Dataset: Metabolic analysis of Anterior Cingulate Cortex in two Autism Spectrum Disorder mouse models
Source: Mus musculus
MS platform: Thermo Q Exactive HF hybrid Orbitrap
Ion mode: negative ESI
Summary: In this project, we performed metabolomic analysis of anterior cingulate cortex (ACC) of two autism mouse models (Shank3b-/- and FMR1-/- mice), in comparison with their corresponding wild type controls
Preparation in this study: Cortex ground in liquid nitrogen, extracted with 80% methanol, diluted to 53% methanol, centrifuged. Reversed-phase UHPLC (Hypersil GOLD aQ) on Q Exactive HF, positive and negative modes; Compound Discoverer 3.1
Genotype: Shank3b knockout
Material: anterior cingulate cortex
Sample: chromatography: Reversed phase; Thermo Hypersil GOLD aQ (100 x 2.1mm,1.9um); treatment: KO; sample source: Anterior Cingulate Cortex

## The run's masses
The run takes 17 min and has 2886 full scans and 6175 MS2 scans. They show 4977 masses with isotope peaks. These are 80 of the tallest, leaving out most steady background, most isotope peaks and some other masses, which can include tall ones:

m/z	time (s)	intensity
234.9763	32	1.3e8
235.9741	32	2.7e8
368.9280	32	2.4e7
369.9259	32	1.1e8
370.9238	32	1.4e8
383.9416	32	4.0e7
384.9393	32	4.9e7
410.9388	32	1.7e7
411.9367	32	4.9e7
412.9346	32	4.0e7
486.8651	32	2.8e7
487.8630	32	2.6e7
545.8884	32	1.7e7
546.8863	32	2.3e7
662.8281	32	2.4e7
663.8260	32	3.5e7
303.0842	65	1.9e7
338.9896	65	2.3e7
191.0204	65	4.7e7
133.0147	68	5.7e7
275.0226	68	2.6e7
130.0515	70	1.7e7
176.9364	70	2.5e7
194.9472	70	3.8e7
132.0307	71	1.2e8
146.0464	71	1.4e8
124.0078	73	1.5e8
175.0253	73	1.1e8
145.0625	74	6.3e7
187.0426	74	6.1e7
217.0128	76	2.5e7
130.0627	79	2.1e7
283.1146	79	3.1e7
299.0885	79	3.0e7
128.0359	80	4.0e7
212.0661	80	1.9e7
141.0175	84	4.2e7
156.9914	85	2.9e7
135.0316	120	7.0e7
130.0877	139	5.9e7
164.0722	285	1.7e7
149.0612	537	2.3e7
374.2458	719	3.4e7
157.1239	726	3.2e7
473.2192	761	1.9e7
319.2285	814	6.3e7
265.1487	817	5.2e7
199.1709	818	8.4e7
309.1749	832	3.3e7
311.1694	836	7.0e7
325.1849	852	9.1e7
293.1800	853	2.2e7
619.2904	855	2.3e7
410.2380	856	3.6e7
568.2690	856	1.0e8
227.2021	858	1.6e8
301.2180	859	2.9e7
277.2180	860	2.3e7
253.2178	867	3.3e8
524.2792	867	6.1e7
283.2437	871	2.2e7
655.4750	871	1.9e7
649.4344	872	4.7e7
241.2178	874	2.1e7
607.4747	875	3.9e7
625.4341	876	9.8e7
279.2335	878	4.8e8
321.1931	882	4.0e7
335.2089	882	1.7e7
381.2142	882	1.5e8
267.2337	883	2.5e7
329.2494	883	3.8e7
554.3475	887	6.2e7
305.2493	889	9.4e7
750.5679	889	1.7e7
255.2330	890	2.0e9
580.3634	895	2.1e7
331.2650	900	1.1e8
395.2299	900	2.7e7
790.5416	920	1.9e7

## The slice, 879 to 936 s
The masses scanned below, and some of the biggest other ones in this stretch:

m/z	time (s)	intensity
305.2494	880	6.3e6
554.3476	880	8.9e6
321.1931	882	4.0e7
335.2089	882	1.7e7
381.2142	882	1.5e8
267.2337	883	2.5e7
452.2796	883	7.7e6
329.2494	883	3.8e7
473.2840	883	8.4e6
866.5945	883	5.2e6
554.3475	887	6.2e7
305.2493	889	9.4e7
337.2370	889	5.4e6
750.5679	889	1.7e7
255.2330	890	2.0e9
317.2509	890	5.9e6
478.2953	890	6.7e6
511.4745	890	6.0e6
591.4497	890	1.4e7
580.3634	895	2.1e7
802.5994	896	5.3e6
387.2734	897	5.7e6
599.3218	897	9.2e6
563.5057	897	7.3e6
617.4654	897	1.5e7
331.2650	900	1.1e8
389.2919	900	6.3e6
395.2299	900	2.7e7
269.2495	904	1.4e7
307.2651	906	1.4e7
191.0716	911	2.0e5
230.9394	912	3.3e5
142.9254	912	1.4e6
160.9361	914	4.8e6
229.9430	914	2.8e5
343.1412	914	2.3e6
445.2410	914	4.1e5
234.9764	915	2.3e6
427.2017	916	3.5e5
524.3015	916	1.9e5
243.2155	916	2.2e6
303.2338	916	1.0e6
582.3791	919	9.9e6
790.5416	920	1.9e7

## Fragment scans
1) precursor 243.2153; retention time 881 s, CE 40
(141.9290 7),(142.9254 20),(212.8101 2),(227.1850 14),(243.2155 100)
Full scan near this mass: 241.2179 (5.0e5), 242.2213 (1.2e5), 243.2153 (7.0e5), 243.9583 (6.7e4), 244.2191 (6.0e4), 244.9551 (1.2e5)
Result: Best ion formula, uncertain: C15H29O2-. The selected precursor is its M+2 isotope peak.

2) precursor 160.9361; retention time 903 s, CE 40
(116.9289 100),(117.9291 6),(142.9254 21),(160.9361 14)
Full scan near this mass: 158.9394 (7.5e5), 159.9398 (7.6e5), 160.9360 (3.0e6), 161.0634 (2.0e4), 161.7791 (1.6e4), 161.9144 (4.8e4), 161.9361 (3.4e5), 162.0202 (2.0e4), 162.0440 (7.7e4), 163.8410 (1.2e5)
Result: Likely inorganic or metal-containing ion.

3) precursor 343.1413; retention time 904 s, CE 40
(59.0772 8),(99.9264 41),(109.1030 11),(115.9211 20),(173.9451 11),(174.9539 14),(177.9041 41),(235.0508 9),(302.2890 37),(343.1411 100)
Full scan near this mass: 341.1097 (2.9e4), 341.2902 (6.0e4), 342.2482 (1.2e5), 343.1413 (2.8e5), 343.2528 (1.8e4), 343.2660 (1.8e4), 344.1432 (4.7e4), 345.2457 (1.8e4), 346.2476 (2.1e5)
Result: Likely metal adduct ion. A better scan would help confirm this.

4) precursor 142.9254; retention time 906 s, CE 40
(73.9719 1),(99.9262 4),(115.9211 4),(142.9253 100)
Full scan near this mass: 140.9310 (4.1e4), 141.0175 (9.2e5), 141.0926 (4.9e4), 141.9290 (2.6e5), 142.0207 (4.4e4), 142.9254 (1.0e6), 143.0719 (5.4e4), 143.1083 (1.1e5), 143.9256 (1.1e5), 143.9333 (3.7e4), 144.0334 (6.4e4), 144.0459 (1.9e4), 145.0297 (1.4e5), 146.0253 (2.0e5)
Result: Best ion formula, uncertain: C3BrN2-. A better scan would help confirm this.

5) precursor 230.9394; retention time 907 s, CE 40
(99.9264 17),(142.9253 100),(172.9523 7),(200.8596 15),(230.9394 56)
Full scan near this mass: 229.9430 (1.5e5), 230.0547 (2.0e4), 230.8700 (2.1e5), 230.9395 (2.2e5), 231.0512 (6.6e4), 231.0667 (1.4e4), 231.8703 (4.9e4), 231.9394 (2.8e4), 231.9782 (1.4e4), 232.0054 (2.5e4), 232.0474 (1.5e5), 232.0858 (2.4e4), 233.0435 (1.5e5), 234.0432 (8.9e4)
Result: Likely inorganic or metal-containing ion. The spectrum may be mixed.

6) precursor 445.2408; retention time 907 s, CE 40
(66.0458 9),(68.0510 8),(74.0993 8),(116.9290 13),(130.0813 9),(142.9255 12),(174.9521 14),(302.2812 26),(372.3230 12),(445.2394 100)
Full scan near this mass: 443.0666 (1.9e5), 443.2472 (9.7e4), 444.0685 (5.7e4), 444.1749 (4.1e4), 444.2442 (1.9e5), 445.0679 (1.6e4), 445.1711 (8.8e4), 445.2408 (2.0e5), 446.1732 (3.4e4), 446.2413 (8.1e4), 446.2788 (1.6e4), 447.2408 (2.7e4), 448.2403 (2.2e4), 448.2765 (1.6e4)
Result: Best ion formula, uncertain: C20H42ClO6S-. Another ion of the same compound would help confirm this.

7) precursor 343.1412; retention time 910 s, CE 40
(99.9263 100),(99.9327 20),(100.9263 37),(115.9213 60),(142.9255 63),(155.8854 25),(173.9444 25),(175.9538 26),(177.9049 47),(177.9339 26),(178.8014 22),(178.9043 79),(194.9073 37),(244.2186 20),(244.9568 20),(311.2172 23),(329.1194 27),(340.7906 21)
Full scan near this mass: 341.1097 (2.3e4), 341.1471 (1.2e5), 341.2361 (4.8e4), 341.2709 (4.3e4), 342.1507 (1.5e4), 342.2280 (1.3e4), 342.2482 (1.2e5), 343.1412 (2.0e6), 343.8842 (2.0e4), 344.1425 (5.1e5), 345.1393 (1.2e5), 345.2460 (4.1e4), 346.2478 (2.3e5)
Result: Likely metal adduct ion. A better scan would help confirm this.

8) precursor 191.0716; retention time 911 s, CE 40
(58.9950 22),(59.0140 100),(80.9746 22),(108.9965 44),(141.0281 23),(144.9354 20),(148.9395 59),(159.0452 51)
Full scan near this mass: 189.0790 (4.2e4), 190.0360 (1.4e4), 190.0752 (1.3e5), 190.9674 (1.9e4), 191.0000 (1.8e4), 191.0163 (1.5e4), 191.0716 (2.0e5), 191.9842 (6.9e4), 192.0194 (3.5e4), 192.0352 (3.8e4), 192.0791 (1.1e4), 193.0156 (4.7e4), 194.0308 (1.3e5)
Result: Neutral losses: CH4O to 159.0452. Formula: undetermined. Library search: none.

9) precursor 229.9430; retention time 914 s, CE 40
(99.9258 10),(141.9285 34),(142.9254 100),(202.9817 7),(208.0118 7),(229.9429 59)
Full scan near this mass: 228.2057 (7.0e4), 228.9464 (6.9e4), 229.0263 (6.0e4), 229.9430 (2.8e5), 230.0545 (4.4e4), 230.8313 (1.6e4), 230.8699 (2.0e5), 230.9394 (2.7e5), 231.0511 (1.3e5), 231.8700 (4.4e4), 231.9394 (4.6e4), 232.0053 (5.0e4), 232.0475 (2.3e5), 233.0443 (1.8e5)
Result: Likely inorganic or metal-containing ion.

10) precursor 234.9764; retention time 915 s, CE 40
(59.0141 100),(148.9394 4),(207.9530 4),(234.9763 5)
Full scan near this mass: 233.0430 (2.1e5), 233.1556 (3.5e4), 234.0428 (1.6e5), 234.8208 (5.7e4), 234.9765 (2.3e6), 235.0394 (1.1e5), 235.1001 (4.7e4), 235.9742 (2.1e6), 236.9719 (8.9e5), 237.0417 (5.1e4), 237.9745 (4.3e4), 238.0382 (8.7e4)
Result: Candidate ion formulas, none certain: C6H4ClN2O6-, score 0.11. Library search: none.

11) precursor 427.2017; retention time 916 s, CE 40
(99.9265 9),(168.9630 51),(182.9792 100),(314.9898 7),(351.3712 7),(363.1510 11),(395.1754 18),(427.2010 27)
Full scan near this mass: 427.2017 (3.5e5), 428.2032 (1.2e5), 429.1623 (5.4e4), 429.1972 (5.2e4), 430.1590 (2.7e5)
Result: Neutral losses: CH4O to 395.1754. Candidate ion formulas, none certain: C18H35O9S-, score 0.15. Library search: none.

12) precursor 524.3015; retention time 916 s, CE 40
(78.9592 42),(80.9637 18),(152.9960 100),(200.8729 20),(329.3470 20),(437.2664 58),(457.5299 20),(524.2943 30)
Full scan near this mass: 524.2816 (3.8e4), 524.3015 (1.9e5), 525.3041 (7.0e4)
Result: Probably LPS 18:0, C24H48NO9P, as [M-H]-.
Peak assignments:
152.9960 C3H6O5P-
78.9592 O3P-

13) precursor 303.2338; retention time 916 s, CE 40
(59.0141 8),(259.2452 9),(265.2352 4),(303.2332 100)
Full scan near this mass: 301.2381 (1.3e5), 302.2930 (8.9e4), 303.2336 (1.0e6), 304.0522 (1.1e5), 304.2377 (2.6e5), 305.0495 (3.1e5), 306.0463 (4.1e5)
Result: Ion C20H31O2-, likely [M-H]- of C20H32O2; structure open.

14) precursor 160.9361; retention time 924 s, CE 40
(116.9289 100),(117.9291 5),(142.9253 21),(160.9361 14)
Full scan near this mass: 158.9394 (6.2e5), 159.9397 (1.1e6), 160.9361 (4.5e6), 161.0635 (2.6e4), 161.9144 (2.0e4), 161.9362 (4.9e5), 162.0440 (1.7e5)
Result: Likely inorganic or metal-containing ion.

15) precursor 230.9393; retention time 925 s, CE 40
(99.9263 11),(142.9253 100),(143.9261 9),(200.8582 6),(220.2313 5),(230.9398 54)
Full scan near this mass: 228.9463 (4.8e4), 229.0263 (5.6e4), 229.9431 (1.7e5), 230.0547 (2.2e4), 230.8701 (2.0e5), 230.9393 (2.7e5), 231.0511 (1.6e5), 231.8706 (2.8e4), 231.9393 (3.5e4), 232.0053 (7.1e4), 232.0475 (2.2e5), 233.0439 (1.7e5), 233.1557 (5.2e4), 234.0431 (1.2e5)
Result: Likely inorganic or metal-containing ion. The spectrum may be mixed.

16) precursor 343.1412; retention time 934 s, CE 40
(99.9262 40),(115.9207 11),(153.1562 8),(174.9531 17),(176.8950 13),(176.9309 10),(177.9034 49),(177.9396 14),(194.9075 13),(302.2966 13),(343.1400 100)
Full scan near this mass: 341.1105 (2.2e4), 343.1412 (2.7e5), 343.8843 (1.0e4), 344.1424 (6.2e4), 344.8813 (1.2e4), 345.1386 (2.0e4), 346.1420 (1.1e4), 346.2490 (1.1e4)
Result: Likely metal adduct ion.

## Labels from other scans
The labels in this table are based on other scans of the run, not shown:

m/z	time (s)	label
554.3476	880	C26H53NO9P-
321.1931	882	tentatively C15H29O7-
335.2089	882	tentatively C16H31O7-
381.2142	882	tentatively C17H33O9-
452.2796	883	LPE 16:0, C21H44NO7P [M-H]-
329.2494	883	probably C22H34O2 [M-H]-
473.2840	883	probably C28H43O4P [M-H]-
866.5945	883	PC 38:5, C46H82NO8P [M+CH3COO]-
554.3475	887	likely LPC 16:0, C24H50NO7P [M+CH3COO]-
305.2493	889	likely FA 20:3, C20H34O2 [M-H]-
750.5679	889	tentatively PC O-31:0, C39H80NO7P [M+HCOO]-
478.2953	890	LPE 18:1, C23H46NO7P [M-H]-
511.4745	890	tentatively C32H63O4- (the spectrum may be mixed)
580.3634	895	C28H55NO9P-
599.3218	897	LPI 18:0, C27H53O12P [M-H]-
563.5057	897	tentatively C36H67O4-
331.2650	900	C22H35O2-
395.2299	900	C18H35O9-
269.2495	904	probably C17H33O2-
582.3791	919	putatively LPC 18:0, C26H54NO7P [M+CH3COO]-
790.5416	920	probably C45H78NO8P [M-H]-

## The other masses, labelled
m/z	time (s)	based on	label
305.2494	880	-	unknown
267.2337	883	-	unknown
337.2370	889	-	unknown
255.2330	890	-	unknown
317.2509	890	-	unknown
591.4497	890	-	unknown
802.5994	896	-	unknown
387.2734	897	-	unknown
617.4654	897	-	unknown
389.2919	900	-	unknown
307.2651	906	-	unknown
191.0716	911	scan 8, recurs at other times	unknown (perhaps background, or a peak's tail)
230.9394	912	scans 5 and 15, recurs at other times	probably an inorganic or metal-containing ion (perhaps background, or a peak's tail)
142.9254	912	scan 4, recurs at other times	tentatively C3BrN2- (perhaps background, or a peak's tail)
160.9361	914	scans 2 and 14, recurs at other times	probably an inorganic or metal-containing ion (perhaps background, or a peak's tail)
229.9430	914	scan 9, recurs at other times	probably an inorganic or metal-containing ion (perhaps background, or a peak's tail)
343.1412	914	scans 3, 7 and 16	probably a metal adduct ion
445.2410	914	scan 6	tentatively C20H42ClO6S-
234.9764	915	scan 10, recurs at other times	unknown (perhaps background, or a peak's tail)
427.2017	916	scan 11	unknown
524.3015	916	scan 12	likely LPS 18:0, C24H48NO9P [M-H]-
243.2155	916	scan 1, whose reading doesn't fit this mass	unknown
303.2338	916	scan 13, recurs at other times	probably C20H32O2 [M-H]- (perhaps background, or a peak's tail)